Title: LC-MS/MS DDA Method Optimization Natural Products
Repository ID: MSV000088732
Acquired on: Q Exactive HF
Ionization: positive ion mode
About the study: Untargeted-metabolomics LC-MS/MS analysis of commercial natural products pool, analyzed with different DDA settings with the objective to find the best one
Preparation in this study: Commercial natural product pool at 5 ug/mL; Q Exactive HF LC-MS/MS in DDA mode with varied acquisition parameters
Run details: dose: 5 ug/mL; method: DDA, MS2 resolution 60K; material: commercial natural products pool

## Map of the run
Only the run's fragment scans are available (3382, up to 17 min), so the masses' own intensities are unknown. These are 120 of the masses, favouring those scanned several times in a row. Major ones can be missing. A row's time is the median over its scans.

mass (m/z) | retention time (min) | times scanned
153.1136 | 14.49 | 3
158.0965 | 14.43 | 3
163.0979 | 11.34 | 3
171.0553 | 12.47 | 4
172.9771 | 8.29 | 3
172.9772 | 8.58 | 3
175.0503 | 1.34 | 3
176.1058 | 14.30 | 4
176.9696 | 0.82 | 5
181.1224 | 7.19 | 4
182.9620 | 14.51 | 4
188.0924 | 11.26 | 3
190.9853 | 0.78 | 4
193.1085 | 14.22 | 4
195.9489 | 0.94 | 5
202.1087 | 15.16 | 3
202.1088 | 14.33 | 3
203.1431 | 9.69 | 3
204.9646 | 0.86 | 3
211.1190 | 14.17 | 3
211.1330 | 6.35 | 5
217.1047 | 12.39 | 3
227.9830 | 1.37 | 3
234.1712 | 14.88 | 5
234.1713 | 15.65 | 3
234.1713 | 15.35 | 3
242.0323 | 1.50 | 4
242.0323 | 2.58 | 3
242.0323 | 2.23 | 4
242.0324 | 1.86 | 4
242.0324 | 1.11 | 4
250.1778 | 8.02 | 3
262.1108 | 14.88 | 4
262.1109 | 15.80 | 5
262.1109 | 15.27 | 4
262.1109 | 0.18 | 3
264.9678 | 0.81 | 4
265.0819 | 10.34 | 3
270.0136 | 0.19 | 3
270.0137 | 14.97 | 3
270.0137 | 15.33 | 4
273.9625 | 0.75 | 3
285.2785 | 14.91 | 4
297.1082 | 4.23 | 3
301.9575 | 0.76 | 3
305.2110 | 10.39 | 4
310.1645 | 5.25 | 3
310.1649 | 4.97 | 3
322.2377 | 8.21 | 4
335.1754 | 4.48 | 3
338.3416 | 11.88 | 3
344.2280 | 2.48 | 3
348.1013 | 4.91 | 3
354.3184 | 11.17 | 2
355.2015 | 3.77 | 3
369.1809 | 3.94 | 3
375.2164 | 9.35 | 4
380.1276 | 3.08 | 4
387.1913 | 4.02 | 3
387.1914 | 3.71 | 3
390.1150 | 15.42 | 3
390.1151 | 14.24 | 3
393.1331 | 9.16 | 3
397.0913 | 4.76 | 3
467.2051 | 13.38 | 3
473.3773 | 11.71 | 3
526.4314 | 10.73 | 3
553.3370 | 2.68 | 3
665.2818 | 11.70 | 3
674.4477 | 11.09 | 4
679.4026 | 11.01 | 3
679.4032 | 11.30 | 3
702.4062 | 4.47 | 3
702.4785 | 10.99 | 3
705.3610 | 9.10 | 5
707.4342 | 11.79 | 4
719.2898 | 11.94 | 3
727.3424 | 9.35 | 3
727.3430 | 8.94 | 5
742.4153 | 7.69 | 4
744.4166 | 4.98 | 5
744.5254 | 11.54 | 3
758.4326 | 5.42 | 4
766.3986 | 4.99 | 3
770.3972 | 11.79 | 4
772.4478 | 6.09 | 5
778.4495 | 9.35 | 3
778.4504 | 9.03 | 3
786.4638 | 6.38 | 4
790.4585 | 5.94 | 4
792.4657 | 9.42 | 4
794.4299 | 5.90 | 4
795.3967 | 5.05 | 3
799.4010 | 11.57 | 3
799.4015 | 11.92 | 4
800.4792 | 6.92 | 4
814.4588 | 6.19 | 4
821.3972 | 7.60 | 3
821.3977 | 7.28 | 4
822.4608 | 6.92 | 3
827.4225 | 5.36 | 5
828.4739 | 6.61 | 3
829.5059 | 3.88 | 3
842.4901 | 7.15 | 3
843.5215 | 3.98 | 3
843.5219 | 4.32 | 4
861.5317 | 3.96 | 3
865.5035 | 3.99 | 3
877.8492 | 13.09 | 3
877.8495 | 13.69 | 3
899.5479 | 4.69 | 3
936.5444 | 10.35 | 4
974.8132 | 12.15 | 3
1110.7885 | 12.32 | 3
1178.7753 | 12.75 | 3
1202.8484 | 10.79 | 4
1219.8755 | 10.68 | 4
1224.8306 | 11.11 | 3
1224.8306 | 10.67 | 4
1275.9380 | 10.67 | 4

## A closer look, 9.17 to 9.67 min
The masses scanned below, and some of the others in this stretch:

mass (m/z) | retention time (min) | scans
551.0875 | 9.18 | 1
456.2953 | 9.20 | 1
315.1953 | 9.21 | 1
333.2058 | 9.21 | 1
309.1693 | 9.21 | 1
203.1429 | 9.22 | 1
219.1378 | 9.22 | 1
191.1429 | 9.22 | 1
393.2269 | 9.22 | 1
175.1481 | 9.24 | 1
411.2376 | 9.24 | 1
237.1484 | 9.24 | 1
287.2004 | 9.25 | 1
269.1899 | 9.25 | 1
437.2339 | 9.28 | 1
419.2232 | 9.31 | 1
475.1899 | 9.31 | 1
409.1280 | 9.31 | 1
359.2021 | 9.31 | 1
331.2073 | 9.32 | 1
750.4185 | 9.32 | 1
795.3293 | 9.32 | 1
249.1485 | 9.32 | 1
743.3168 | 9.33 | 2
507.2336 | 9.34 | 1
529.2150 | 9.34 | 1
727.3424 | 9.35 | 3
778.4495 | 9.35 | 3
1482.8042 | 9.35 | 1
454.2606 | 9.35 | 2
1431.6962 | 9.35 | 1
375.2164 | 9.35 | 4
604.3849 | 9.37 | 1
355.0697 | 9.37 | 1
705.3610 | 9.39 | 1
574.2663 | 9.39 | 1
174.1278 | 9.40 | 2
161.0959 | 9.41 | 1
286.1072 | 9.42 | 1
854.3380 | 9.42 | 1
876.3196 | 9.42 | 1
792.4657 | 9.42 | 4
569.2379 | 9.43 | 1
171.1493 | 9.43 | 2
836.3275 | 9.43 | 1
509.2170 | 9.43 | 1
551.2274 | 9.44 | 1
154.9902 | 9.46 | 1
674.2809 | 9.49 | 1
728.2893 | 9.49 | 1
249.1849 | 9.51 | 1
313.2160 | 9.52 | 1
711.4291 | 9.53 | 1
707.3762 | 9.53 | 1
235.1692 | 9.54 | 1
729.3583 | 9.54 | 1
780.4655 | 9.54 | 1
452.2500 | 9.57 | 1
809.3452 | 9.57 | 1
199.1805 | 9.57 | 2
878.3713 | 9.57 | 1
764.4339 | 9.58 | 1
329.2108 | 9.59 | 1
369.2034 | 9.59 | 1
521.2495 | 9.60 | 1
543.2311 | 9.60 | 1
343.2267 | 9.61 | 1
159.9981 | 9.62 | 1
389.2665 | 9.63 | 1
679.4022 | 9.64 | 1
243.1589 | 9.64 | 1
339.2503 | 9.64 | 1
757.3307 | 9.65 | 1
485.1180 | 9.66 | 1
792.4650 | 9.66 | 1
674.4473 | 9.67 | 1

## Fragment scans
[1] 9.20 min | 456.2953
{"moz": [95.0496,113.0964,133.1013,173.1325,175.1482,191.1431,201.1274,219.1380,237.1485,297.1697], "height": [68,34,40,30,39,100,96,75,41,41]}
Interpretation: [M+NH4]+ of C24H38O7; a weak lead is C=CC1(C)CC(=O)C2(O)C(C)(O1)C(OC(=O)CCC)C(O)C1C(C)(C)CCC(O)C12C or something close to it. Confidence 0.52. Likely class: Prenol lipids.
Peak assignments:
95.0496 C6H7O+
113.0964 C7H13O+
133.1013 C10H13+
173.1325 C13H17+
175.1482 C13H19+
191.1431 C13H19O+
201.1274 C14H17O+
219.1380 C14H19O2+
237.1485 C14H21O3+
297.1697 C16H25O5+ loss of C8H17NO2

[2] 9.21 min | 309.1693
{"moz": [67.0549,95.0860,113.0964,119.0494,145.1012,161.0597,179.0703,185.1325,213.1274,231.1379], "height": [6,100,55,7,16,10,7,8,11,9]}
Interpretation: Ion C17H25O5+, likely [M+H]+ of C17H24O5; structure open. Confidence 0.78.
Peak assignments:
67.0549 C5H7+
95.0860 C7H11+
113.0964 C7H13O+ loss of C10H12O4
119.0494 C8H7O+ loss of C9H18O4
145.1012 C11H13+ loss of C6H12O5
161.0597 C10H9O2+ loss of C7H16O3
179.0703 C10H11O3+ loss of C7H14O2
185.1325 C14H17+ loss of C3H8O5
213.1274 C15H17O+
231.1379 C15H19O2+ loss of C2H6O3

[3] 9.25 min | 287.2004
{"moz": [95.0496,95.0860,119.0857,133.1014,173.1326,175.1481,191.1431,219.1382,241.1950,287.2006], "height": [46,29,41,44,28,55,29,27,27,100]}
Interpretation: Ion formula C19H27O2+; adduct and structure open. Confidence 0.99.
Peak assignments:
95.0496 C6H7O+ loss of C13H20O
95.0860 C7H11+ loss of C12H16O2
119.0857 C9H11+ loss of C10H16O2
133.1014 C10H13+ loss of C9H14O2
173.1326 C13H17+ loss of C6H10O2
175.1481 C13H19+ loss of C6H8O2
191.1431 C13H19O+ loss of C6H8O
219.1382 C14H19O2+ loss of C5H8
241.1950 C18H25+ loss of CH2O2
287.2006 C19H27O2+ precursor
Candidates for C19H28O3 [M+H-H2O]+, with the chance of each:
0.10 CCCCC1=C(C)C(O)(C=CC(C)=CC=O)C(C)(C)CC1=O
0.90 not listed

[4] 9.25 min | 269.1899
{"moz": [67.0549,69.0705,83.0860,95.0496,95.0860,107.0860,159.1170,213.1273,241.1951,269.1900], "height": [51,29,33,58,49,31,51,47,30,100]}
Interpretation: Ion formula C19H25O+; adduct and structure open. Confidence 1.00.
Peak assignments:
67.0549 C5H7+
69.0705 C5H9+
83.0860 C6H11+ loss of C13H14O
95.0496 C6H7O+ loss of C13H18
95.0860 C7H11+ loss of C12H14O
107.0860 C8H11+ loss of C11H14O
159.1170 C12H15+ loss of C7H10O
213.1273 C15H17O+ loss of C4H8
241.1951 C18H25+ loss of CO
269.1900 C19H25O+ precursor

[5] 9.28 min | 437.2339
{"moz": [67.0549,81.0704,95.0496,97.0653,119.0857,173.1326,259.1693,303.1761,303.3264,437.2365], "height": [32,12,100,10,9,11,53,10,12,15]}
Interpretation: Fragments with one fitting formula: 173.1326 C13H17+, 119.0857 C9H11+, 97.0653 C6H9O+, 95.0496 C6H7O+, 81.0704 C6H9+.

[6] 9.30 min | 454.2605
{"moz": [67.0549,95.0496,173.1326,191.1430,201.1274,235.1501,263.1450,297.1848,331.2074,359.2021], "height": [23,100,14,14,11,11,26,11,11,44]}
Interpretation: Fragments with one fitting formula: 173.1326 C13H17+, 95.0496 C6H7O+.

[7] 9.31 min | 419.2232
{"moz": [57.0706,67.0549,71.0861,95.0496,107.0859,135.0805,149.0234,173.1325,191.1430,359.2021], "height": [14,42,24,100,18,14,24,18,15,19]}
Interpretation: Neutral losses: C2H4O2 to 359.2021. Fragments with one fitting formula: 173.1325 C13H17+, 135.0805 C9H11O+, 107.0859 C8H11+, 95.0496 C6H7O+.

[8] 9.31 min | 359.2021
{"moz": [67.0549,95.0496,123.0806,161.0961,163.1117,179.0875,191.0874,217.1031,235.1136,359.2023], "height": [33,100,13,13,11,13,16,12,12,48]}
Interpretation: Fragments with one fitting formula: 163.1117 C11H15O+, 123.0806 C8H11O+, 95.0496 C6H7O+.

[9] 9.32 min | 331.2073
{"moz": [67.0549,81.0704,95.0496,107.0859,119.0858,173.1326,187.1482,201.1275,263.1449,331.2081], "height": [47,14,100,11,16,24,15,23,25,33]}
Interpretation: Neutral losses: C5H8 to 263.1449. Fragments with one fitting formula: 173.1326 C13H17+, 119.0858 C9H11+, 107.0859 C8H11+, 95.0496 C6H7O+, 81.0704 C6H9+.

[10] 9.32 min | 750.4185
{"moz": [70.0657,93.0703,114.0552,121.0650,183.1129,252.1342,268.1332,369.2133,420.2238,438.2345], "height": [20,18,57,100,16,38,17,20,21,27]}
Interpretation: Tentative composition C39H56N7O8+. Confidence 0.69.
Peak assignments:
70.0657 C4H8N+
93.0703 C7H9+
114.0552 C5H8NO2+
121.0650 C8H9O+
183.1129 C9H15N2O2+
252.1342 C12H18N3O3+
268.1332 C17H18NO2+
369.2133 C17H29N4O5+
420.2238 C20H30N5O5+
438.2345 C20H32N5O6+

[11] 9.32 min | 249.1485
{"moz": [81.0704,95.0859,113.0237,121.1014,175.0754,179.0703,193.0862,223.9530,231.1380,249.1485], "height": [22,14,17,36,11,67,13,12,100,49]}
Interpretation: Ion C15H21O3+, likely [M+H]+ of C15H20O3; structure open. Confidence 0.76.
Peak assignments:
81.0704 C6H9+ loss of C9H12O3
95.0859 C7H11+ loss of C8H10O3
113.0237 C5H5O3+ loss of C10H16
121.1014 C9H13+ loss of C6H8O3
175.0754 C11H11O2+ loss of C4H10O
179.0703 C10H11O3+ loss of C5H10
193.0862 C11H13O3+ loss of C4H8
231.1380 C15H19O2+ loss of H2O
249.1485 C15H21O3+ precursor

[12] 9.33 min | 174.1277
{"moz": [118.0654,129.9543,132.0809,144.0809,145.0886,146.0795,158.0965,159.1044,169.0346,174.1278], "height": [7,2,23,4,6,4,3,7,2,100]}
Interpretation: [M+H]+ of C12H15N, probably 2,2,4-Trimethyl-1,2-dihydroquinoline, CC1=CC(C)(C)Nc2ccccc21. Confidence 0.87. Likely class: Quinolines and derivatives.
Peak assignments:
118.0654 C8H8N+ loss of C4H8
132.0809 C9H10N+ loss of C3H6
144.0809 C10H10N+ loss of C2H6
145.0886 C10H11N+•
158.0965 C11H12N+ loss of CH4
159.1044 C11H13N+•
174.1278 C12H16N+ precursor
Candidates for C12H15N [M+H]+, with the chance of each:
0.87 2,2,4-Trimethyl-1,2-dihydroquinoline, CC1=CC(C)(C)Nc2ccccc21
0.13 not listed

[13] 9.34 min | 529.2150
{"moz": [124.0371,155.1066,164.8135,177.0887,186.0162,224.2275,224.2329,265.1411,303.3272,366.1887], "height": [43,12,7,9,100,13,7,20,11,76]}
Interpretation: Ion C25H34N2NaO9+, likely [M+Na]+ of C25H34N2O9; structure open. Confidence 0.92. Likely class: Benzene and substituted derivatives. This ion alone may not settle the call.
Peak assignments:
124.0371 C4H7NNaO2+
155.1066 C9H15O2+
177.0887 C9H14NaO2+
186.0162 C8H5NNaO3+
265.1411 C13H22NaO4+
366.1887 C17H29NNaO6+ loss of C8H5NO3

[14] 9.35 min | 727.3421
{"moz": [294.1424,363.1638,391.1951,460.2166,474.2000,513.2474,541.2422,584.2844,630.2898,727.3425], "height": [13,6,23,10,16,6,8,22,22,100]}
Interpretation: [M+Na]+ of C37H48N6O8; a weak lead is Antibiotic A-54556B, CC=CC=CC=CC(=O)NC(Cc1ccccc1)C(=O)NC1COC(=O)C2CCCN2C(=O)C(C)NC(=O)C(C)N(C)C(=O)C2CCCN2C1=O or something close to it. Confidence 0.62. Likely class: Peptidomimetics.
Peak assignments:
294.1424 C12H21N3NaO4+
363.1638 C15H24N4NaO5+
460.2166 C20H31N5NaO6+
584.2844 C31H39N5NaO5+ loss of C6H9NO3
630.2898 C32H41N5NaO7+ loss of C5H7NO
727.3425 C37H48N6NaO8+ precursor

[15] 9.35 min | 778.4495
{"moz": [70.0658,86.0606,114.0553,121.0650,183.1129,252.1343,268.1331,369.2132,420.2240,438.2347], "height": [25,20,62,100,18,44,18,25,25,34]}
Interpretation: Fragments with one fitting formula: 121.0650 C8H9O+, 114.0553 C5H8NO2+, 86.0606 C4H8NO+.

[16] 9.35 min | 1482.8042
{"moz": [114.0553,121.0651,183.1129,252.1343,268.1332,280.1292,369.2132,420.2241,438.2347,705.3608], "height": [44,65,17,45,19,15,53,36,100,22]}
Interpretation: Fragments with one fitting formula: 121.0651 C8H9O+, 114.0553 C5H8NO2+.

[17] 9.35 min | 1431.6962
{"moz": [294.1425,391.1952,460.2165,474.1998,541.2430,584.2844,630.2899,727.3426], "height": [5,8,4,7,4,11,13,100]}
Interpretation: Comes out with scan 14, and the two masses fit one molecule, C37H48N6O8, as [M+Na]+ there and [2M+Na]+ here. That would make the ion C74H96N12NaO16+.

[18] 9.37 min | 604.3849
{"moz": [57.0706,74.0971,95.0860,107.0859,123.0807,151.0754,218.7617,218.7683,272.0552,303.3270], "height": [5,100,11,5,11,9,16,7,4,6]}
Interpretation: Tentative composition C34H54NO8+. The call may need more than this one scan. Confidence 0.58.
Peak assignments:
57.0706 C4H9+
95.0860 C7H11+
107.0859 C8H11+
123.0807 C8H11O+
151.0754 C9H11O2+
272.0552 C14H10NO5+

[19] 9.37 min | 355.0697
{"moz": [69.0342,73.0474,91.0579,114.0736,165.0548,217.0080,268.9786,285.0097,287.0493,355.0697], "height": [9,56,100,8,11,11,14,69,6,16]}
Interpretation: Reads as siloxane background ion. Confidence 0.95.

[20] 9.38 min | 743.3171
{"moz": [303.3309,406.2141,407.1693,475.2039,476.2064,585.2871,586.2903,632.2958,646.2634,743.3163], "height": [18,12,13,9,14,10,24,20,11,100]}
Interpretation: Appears at about the same time as scan 14, and together they fit one molecule, C37H48N6O8, as [M+Na]+ there and [M+K]+ here. That would make the ion C37H48KN6O8+.
Peak assignments:
407.1693 C17H28KN4O5+
475.2039 C31H32KO2+
646.2634 C32H41KN5O7+ loss of C5H7NO
743.3163 C37H48KN6O8+ precursor

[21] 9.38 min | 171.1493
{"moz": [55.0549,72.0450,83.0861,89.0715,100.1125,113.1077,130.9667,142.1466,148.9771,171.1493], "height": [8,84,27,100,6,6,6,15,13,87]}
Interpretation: Ion C9H19N2O+, likely [M+H]+ of C9H18N2O; structure open. Confidence 0.91.
Peak assignments:
55.0549 C4H7+ loss of C5H12N2O
72.0450 C3H6NO+ loss of C6H13N
83.0861 C6H11+ loss of C3H8N2O
89.0715 C3H9N2O+ loss of C6H10
100.1125 C6H14N+ loss of C3H5NO
113.1077 C6H13N2+ loss of C3H6O
171.1493 C9H19N2O+ precursor
Candidates for C9H18N2O [M+H]+, with the chance of each:
0.37 3-Cyclohexyl-1,1-dimethylurea, CN(C)C(=O)NC1CCCCC1
0.63 not listed

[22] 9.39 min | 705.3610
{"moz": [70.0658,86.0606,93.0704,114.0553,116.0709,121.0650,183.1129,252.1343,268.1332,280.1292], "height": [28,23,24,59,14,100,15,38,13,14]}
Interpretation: Elutes with scan 14, and together they fit one molecule, C37H48N6O8, as [M+Na]+ there and [M+H]+ here. [M+H]+ of C37H48N6O8; a weak lead is Antibiotic A-54556B, CC=CC=CC=CC(=O)NC(Cc1ccccc1)C(=O)NC1COC(=O)C2CCCN2C(=O)C(C)NC(=O)C(C)N(C)C(=O)C2CCCN2C1=O or something close to it. Confidence 0.70. Likely class: Peptidomimetics.
Peak assignments:
70.0658 C4H8N+
86.0606 C4H8NO+
93.0704 C7H9+
114.0553 C5H8NO2+
116.0709 C5H10NO2+
121.0650 C8H9O+
183.1129 C9H15N2O2+
252.1343 C12H18N3O3+
268.1332 C17H18NO2+
280.1292 C13H18N3O4+

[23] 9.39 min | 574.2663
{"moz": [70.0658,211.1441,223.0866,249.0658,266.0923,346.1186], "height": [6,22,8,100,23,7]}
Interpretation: Tentative composition C31H36N5O6+. Confidence 0.50.
Peak assignments:
70.0658 C4H8N+
211.1441 C11H19N2O2+
223.0866 C14H11N2O+
249.0658 C15H9N2O2+
266.0923 C15H12N3O2+
346.1186 C20H16N3O3+

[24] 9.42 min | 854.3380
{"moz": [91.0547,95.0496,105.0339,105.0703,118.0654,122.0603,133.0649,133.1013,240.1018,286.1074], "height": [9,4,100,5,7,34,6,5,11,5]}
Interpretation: Tentatively Paclitaxel, CC(=O)OC1C(=O)C2(C)C(O)CC3OCC3(OC(C)=O)C2C(OC(=O)c2ccccc2)C2(O)CC(OC(=O)C(O)C(NC(=O)c3ccccc3)c3ccccc3)C(C)=C1C2(C)C (C47H51NO14, [M+H]+). Confidence 0.53. Likely class: Prenol lipids.
Peak assignments:
91.0547 C7H7+
95.0496 C6H7O+
105.0339 C7H5O+
105.0703 C8H9+
118.0654 C8H8N+
122.0603 C7H8NO+
133.0649 C9H9O+
133.1013 C10H13+
240.1018 C15H14NO2+
286.1074 C16H16NO4+
Candidates for C47H51NO14 [M+H]+, with the chance of each:
0.53 Paclitaxel, CC(=O)OC1C(=O)C2(C)C(O)CC3OCC3(OC(C)=O)C2C(OC(=O)c2ccccc2)C2(O)CC(OC(=O)C(O)C(NC(=O)c3ccccc3)c3ccccc3)C(C)=C1C2(C)C
0.05 CC(=O)OC1C(=O)C2(C)C(O)CC3OCC3(OC(=O)c3ccccc3)C2C(OC(C)=O)C2(O)CC(OC(=O)C(O)C(NC(=O)c3ccccc3)c3ccccc3)C(C)=C1C2(C)C
0.42 not listed

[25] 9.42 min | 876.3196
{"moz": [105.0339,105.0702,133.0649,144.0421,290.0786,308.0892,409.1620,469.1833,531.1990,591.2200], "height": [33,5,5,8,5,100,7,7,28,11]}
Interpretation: Comes out with scan 24, and together they fit one molecule, C47H51NO14, as [M+H]+ there and [M+Na]+ here. Tentatively Paclitaxel, CC(=O)OC1C(=O)C2(C)C(O)CC3OCC3(OC(C)=O)C2C(OC(=O)c2ccccc2)C2(O)CC(OC(=O)C(O)C(NC(=O)c3ccccc3)c3ccccc3)C(C)=C1C2(C)C (C47H51NO14, [M+Na]+). Confidence 0.56. Likely class: Prenol lipids.
Peak assignments:
105.0339 C7H5O+
105.0702 C8H9+
133.0649 C9H9O+
144.0421 C7H7NNaO+
290.0786 C16H13NNaO3+
308.0892 C16H15NNaO4+
409.1620 C22H26NaO6+
469.1833 C24H30NaO8+
531.1990 C29H32NaO8+
591.2200 C31H36NaO10+
Candidates for C47H51NO14 [M+Na]+, with the chance of each:
0.56 Paclitaxel, CC(=O)OC1C(=O)C2(C)C(O)CC3OCC3(OC(C)=O)C2C(OC(=O)c2ccccc2)C2(O)CC(OC(=O)C(O)C(NC(=O)c3ccccc3)c3ccccc3)C(C)=C1C2(C)C
0.05 CC(=O)OC1C(=O)C2(C)C(O)CC3OCC3(OC(=O)c3ccccc3)C2C(OC(C)=O)C2(O)CC(OC(=O)C(O)C(NC(=O)c3ccccc3)c3ccccc3)C(C)=C1C2(C)C
0.04 CC(=O)OC1C(=O)C2(C)C(O)CC(OC(C)=O)C3(CO3)C2C(OC(=O)c2ccccc2)C2(O)CC(OC(=O)C(O)C(NC(=O)c3ccccc3)c3ccccc3)C(C)=C1C2(C)C
0.35 not listed

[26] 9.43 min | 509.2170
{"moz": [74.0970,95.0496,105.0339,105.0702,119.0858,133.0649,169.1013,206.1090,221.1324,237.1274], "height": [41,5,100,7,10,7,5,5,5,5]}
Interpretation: Ion formula C29H33O8+; adduct and structure open. Confidence 0.96.
Peak assignments:
95.0496 C6H7O+
105.0339 C7H5O+
105.0702 C8H9+
119.0858 C9H11+
133.0649 C9H9O+
169.1013 C13H13+
221.1324 C17H17+
237.1274 C17H17O+
Candidates, with the chance of each:
0.04 CC(=O)OC12COC1CC1CC13C(=O)C(O)C1=C(C)C(O)CC(O)(C(OC(=O)c4ccccc4)C23)C1(C)C as [M+H-H2O]+
0.04 10-Deacetylbaccatin III, CC(=O)OC12COC1CC(O)C1(C)C(=O)C(O)C3=C(C)C(O)CC(O)(C(OC(=O)c4ccccc4)C21)C3(C)C as [M+H-2H2O]+
0.03 CC(=O)OC12COC1CC(O)C1(C)C(=O)C(O)C3=C(C)C=CC(O)(C(OC(=O)c4ccccc4)C21)C3(C)C as [M+H-H2O]+
0.89 not listed

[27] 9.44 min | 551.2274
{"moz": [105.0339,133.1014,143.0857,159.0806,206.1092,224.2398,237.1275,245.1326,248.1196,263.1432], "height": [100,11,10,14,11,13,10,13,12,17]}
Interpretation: Ion formula C31H35O9+; adduct and structure open. Confidence 0.99.
Peak assignments:
105.0339 C7H5O+
133.1014 C10H13+
143.0857 C11H11+
159.0806 C11H11O+
206.1092 C16H14+•
237.1275 C17H17O+
245.1326 C19H17+
248.1196 C18H16O+•
263.1432 C19H19O+

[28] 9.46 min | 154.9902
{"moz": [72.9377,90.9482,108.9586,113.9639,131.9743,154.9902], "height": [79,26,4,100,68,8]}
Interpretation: Reads as inorganic or metal-containing ion. Confidence 0.80.

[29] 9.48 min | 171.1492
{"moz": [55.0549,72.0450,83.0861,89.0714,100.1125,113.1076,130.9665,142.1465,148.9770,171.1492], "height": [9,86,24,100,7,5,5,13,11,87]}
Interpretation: Ion C9H19N2O+, likely [M+H]+ of C9H18N2O; structure open. Confidence 0.91.
Peak assignments:
55.0549 C4H7+ loss of C5H12N2O
72.0450 C3H6NO+ loss of C6H13N
83.0861 C6H11+ loss of C3H8N2O
89.0714 C3H9N2O+ loss of C6H10
100.1125 C6H14N+ loss of C3H5NO
113.1076 C6H13N2+ loss of C3H6O
171.1492 C9H19N2O+ precursor
Candidates for C9H18N2O [M+H]+, with the chance of each:
0.37 3-Cyclohexyl-1,1-dimethylurea, CN(C)C(=O)NC1CCCCC1
0.63 not listed

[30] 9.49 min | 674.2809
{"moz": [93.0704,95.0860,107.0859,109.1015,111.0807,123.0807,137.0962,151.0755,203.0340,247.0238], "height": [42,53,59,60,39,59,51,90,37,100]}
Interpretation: Fragments with one fitting formula: 151.0755 C9H11O2+, 137.0962 C9H13O+, 123.0807 C8H11O+, 111.0807 C7H11O+, 109.1015 C8H13+, 107.0859 C8H11+, 95.0860 C7H11+, 93.0704 C7H9+. Tentative formulas, best first: C34H44NO13+ 0.49.

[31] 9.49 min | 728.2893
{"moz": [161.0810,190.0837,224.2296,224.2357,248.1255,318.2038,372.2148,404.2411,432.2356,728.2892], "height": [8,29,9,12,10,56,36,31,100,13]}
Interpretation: Fragments with one fitting formula: 161.0810 C7H13O4+.

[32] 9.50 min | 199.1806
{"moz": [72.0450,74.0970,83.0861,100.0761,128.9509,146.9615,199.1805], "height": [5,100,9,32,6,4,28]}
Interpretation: Ion C11H23N2O+, likely [M+H]+ of C11H22N2O; structure open. Confidence 0.95. Likely class: Organic carbonic acids and derivatives.
Peak assignments:
72.0450 C3H6NO+ loss of C8H17N
74.0970 C4H12N+ loss of C7H11NO
83.0861 C6H11+ loss of C5H12N2O
100.0761 C5H10NO+ loss of C6H13N
199.1805 C11H23N2O+ precursor
Candidates for C11H22N2O [M+H]+, with the chance of each:
0.45 3-cyclohexyl-1,1-diethylurea, CCN(CC)C(=O)NC1CCCCC1
0.55 not listed

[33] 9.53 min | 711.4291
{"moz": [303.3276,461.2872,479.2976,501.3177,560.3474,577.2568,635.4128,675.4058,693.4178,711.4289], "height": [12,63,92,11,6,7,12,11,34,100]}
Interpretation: Ion C36H64NaO12+, likely [M+Na]+ of C36H64O12; structure open. Confidence 0.95. Likely class: Fatty Acyls.
Peak assignments:
461.2872 C25H42NaO6+
479.2976 C25H44NaO7+
635.4128 C34H60NaO9+ loss of C2H4O3
693.4178 C36H62NaO11+ loss of H2O
711.4289 C36H64NaO12+ precursor
Candidates for C36H64O12 [M+Na]+, with the chance of each:
0.09 COC(C(C)C(=O)O)C(C)C1OC2(CCC(C)(C3CCC(C(C)O)(C4OC(C(O)C(C)CC(C)C(O)CO)CC4C)O3)O2)CC(O)C1C
0.07 CCC1(C2OC(C(O)C(C)CC(C)C(O)CO)CC2CO)CCC(C2(C)CCC3(CC(O)C(C)C(C(C)C(OC)C(C)C(=O)O)O3)O2)O1
0.84 not listed

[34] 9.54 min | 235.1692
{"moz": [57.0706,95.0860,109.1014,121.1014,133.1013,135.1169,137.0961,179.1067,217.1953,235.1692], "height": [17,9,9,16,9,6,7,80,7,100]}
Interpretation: Ion C15H23O2+, likely [M+H]+ of C15H22O2; structure open. Confidence 0.85.
Peak assignments:
57.0706 C4H9+ loss of C11H14O2
95.0860 C7H11+ loss of C8H12O2
109.1014 C8H13+ loss of C7H10O2
121.1014 C9H13+ loss of C6H10O2
133.1013 C10H13+ loss of C5H10O2
135.1169 C10H15+ loss of C5H8O2
137.0961 C9H13O+ loss of C6H10O
179.1067 C11H15O2+ loss of C4H8
235.1692 C15H23O2+ precursor
Candidates for C15H22O2 [M+H]+, with the chance of each:
0.48 3,5-Ditert-butyl-4-hydroxybenzaldehyde, CC(C)(C)c1cc(C=O)cc(C(C)(C)C)c1O
0.07 3,5-Di-tert-butylsalicylaldehyde, CC(C)(C)c1cc(C=O)c(O)c(C(C)(C)C)c1
0.45 not listed

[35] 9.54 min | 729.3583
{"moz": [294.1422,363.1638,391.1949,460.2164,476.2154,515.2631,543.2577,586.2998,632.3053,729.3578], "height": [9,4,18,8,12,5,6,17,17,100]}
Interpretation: Ion C37H50N6NaO8+, likely [M+Na]+ of C37H50N6O8; structure open. Confidence 0.95. Likely class: Peptidomimetics.
Peak assignments:
294.1422 C12H21N3NaO4+
460.2164 C20H31N5NaO6+
586.2998 C31H41N5NaO5+ loss of C6H9NO3
632.3053 C32H43N5NaO7+ loss of C5H7NO
729.3578 C37H50N6NaO8+ precursor
Candidates for C37H50N6O8 [M+Na]+, with the chance of each:
0.17 CCCC=CC=CC(=O)NC(Cc1ccccc1)C(=O)NC1COC(=O)C2CCCN2C(=O)C(C)NC(=O)C(C)N(C)C(=O)C2CCCN2C1=O (in silico)
0.83 not listed

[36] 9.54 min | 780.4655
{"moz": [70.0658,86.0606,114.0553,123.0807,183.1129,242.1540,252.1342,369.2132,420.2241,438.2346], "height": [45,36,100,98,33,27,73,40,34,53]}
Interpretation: Fragments with one fitting formula: 123.0807 C8H11O+, 114.0553 C5H8NO2+, 86.0606 C4H8NO+.

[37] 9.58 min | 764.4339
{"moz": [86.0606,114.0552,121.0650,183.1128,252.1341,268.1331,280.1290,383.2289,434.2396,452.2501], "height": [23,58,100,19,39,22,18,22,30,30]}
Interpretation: Tentative composition C40H58N7O8+. Confidence 0.56.
Peak assignments:
86.0606 C4H8NO+
114.0552 C5H8NO2+
121.0650 C8H9O+
183.1128 C9H15N2O2+
252.1341 C12H18N3O3+
268.1331 C17H18NO2+
280.1290 C13H18N3O4+
383.2289 C18H31N4O5+
434.2396 C21H32N5O5+
452.2501 C21H34N5O6+

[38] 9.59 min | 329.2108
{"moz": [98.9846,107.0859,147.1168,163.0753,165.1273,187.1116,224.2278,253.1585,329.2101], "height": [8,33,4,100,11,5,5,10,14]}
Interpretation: Ion formula C21H29O3+; adduct and structure open. Confidence 1.00.
Peak assignments:
107.0859 C8H11+
147.1168 C11H15+ loss of C10H14O3
163.0753 C10H11O2+ loss of C11H18O
165.1273 C11H17O+ loss of C10H12O2
187.1116 C13H15O+ loss of C8H14O2
253.1585 C18H21O+ loss of C3H8O2
329.2101 C21H29O3+ precursor

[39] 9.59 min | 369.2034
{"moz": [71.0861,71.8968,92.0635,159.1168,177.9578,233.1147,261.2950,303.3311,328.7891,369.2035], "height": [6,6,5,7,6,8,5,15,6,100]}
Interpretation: Tentative composition C21H30NaO4+.

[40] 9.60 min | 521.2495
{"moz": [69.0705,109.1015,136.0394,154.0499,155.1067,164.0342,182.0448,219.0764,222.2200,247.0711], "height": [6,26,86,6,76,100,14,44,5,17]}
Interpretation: Antimycin A3, C26H36N2O9, [M+H]+, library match (level 2). SMILES CCCCC1C(=O)OC(C)C(NC(=O)c2cccc(NC=O)c2O)C(=O)OC(C)C1OC(=O)CC(C)C.
Peak assignments:
109.1015 C8H13+
136.0394 C7H6NO2+ (piece *c1cccc(NC=O)c1O)
154.0499 C7H8NO3+
155.1067 C9H15O2+
164.0342 C8H6NO3+ (piece *C(=O)c1cccc(NC=O)c1O)
182.0448 C8H8NO4+
219.0764 C11H11N2O3+
247.0711 C12H11N2O4+

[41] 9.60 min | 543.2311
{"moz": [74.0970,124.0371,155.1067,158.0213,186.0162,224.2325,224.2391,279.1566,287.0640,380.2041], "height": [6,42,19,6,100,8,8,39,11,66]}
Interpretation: Elutes with scan 40, and the two masses fit one molecule, C26H36N2O9, as [M+H]+ there and [M+Na]+ here. Antimycin A3, CCCCC1C(=O)OC(C)C(NC(=O)c2cccc(NC=O)c2O)C(=O)OC(C)C1OC(=O)CC(C)C or a close isomer (C26H36N2O9, [M+Na]+). Confidence 0.93. Likely class: Benzene and substituted derivatives.
Peak assignments:
74.0970 C4H12N+
124.0371 C4H7NNaO2+
155.1067 C9H15O2+
158.0213 C7H5NNaO2+
186.0162 C8H5NNaO3+
279.1566 C14H24NaO4+
287.0640 C12H12N2NaO5+
380.2041 C18H31NNaO6+ loss of C8H5NO3
Candidates for C26H36N2O9 [M+Na]+, with the chance of each:
0.37 Antimycin A3, CCCCC1C(=O)OC(C)C(NC(=O)c2cccc(NC=O)c2O)C(=O)OC(C)C1OC(=O)CC(C)C
0.06 Antimycin A3a 2'R-epimer, CCCCC1C(=O)OC(C)C(NC(=O)c2cccc(NC=O)c2O)C(=O)OC(C)C1OC(=O)C(C)CC
0.06 CCCCOC1C(C)OC(=O)C(NC(=O)c2cccc(NC=O)c2O)C(C)OC(=O)C1CCC1COC1
0.04 CCCCC1C(=O)OC(C)C(NC(=O)c2ccc(NC=O)c(O)c2)C(=O)OC(C)C1OC(=O)C(C)(C)C
0.47 not listed

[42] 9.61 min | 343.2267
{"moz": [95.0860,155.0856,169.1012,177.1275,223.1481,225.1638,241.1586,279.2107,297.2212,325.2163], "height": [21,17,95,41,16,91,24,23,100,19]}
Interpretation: Ion formula C22H31O3+; adduct and structure open. Confidence 1.00.
Peak assignments:
95.0860 C7H11+
155.0856 C12H11+ loss of C10H20O3
169.1012 C13H13+ loss of C9H18O3
177.1275 C12H17O+ loss of C10H14O2
223.1481 C17H19+ loss of C5H12O3
225.1638 C17H21+ loss of C5H10O3
241.1586 C17H21O+ loss of C5H10O2
279.2107 C21H27+ loss of CH2O2 + H2O
297.2212 C21H29O+ loss of CH2O2
325.2163 C22H29O2+ loss of H2O

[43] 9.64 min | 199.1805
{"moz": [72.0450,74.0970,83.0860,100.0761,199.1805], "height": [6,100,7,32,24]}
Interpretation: Ion C11H23N2O+, likely [M+H]+ of C11H22N2O; structure open. Confidence 0.94. Likely class: Organic carbonic acids and derivatives.
Peak assignments:
72.0450 C3H6NO+ loss of C8H17N
74.0970 C4H12N+ loss of C7H11NO
83.0860 C6H11+ loss of C5H12N2O
100.0761 C5H10NO+ loss of C6H13N
199.1805 C11H23N2O+ precursor
Candidates for C11H22N2O [M+H]+, with the chance of each:
0.20 3-cyclohexyl-1,1-diethylurea, CCN(CC)C(=O)NC1CCCCC1
0.80 not listed

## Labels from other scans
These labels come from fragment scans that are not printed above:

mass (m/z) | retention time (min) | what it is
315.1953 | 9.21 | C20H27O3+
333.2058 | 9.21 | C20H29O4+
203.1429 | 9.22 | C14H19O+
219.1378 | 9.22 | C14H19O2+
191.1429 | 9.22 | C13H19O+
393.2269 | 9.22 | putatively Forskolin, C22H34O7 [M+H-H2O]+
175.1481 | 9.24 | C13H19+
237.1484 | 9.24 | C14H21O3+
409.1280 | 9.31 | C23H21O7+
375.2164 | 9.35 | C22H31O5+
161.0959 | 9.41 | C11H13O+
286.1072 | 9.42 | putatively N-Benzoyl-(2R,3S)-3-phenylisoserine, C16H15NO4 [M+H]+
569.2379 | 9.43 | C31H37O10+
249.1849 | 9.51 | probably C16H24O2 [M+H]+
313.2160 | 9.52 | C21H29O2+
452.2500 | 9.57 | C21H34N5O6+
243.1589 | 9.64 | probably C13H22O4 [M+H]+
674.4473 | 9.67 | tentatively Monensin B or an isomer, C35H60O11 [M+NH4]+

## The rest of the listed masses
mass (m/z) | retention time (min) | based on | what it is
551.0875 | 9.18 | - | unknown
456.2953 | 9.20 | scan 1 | tentatively C=CC1(C)CC(=O)C2(O)C(C)(O1)C(OC(=O)CCC)C(O)C1C(C)(C)CCC(O)C12C or an isomer, C24H38O7 [M+NH4]+
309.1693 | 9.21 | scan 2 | probably C17H24O5 [M+H]+
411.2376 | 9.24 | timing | probably [M+H]+ of the molecule that gives 393.2269 (putatively Forskolin)
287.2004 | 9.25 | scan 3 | C19H27O2+
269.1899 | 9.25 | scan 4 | C19H25O+
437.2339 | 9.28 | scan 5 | unknown
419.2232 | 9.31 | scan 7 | unknown
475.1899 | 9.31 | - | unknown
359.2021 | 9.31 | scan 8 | unknown
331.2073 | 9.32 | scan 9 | unknown
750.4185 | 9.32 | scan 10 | tentatively C39H56N7O8+
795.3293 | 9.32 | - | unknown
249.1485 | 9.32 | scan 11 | probably C15H20O3 [M+H]+
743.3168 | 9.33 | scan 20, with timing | probably [M+K]+ of the molecule that gives 705.3610 (tentatively Antibiotic A-54556B or an isomer)
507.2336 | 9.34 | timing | probably [M+H]+ of the molecule that gives 529.2150 (C25H34N2O9)
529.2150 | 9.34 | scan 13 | probably C25H34N2O9 [M+Na]+
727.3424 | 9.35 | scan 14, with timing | probably [M+Na]+ of the molecule that gives 705.3610 (tentatively Antibiotic A-54556B or an isomer)
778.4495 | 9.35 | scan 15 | unknown
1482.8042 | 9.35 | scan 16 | unknown
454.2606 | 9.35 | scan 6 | unknown
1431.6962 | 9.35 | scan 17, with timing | probably [2M+Na]+ of the molecule that gives 705.3610 (tentatively Antibiotic A-54556B or an isomer)
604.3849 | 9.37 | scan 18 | tentatively C34H54NO8+
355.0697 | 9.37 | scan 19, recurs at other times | probably a siloxane background ion (perhaps background, or a peak's tail)
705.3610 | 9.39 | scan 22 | tentatively Antibiotic A-54556B or an isomer, C37H48N6O8 [M+H]+
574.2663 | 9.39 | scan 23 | tentatively C31H36N5O6+
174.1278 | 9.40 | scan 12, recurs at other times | likely 2,2,4-Trimethyl-1,2-dihydroquinoline, C12H15N [M+H]+, usually a lab contaminant (perhaps background, or a peak's tail)
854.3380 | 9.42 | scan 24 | tentatively Paclitaxel, C47H51NO14 [M+H]+
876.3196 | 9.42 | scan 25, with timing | probably [M+Na]+ of the molecule that gives 854.3380 (tentatively Paclitaxel)
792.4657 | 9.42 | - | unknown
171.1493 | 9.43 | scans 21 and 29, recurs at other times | probably C9H18N2O [M+H]+ (perhaps background, or a peak's tail)
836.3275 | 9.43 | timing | probably [M+H-H2O]+ of the molecule that gives 854.3380 (tentatively Paclitaxel)
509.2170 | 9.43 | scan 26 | C29H33O8+
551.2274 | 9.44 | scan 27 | C31H35O9+
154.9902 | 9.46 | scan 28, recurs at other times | probably an inorganic or metal-containing ion (perhaps background, or a peak's tail)
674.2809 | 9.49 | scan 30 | unknown
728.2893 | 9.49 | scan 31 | unknown
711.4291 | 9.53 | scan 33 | probably C36H64O12 [M+Na]+
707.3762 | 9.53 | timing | probably [M+H]+ of the molecule that gives 729.3583 (C37H50N6O8)
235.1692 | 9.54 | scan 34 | probably C15H22O2 [M+H]+
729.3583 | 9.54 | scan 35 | probably C37H50N6O8 [M+Na]+
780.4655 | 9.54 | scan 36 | unknown
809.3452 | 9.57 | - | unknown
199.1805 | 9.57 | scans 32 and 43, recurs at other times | probably C11H22N2O [M+H]+ (perhaps background, or a peak's tail)
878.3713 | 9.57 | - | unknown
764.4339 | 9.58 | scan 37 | tentatively C40H58N7O8+
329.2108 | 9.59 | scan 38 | C21H29O3+
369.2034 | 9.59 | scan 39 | tentatively C21H30NaO4+
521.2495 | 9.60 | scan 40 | putatively Antimycin A3, C26H36N2O9 [M+H]+
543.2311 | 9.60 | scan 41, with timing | probably [M+Na]+ of the molecule that gives 521.2495 (putatively Antimycin A3)
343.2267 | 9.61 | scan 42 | C22H31O3+
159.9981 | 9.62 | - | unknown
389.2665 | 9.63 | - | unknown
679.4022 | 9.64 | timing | probably [M+Na]+ of the molecule that gives 674.4473 (tentatively Monensin B or an isomer)
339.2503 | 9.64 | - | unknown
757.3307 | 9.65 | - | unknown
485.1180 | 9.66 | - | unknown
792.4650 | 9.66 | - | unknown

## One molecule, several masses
- At 9.22 min, 2 masses probably come from one molecule, putatively Forskolin (C22H34O7): 393.2269 [M+H-H2O]+ and 411.2376 [M+H]+.
- At 9.34 min, 2 masses probably come from one molecule, C25H34N2O9: 529.2150 [M+Na]+ and 507.2336 [M+H]+.
- At 9.39 min, 4 masses probably come from one molecule, tentatively Antibiotic A-54556B or an isomer (C37H48N6O8): 705.3610 [M+H]+, 727.3424 [M+Na]+, 743.3168 [M+K]+ and 1431.6962 [2M+Na]+.
- At 9.42 min, 3 masses probably come from one molecule, tentatively Paclitaxel (C47H51NO14): 854.3380 [M+H]+, 876.3196 [M+Na]+ and 836.3275 [M+H-H2O]+.
- At 9.54 min, 2 masses probably come from one molecule, C37H50N6O8: 729.3583 [M+Na]+ and 707.3762 [M+H]+.
- At 9.60 min, 2 masses probably come from one molecule, putatively Antimycin A3 (C26H36N2O9): 521.2495 [M+H]+ and 543.2311 [M+Na]+.
- At 9.67 min, 2 masses probably come from one molecule, tentatively Monensin B or an isomer (C35H60O11): 674.4473 [M+NH4]+ and 679.4022 [M+Na]+.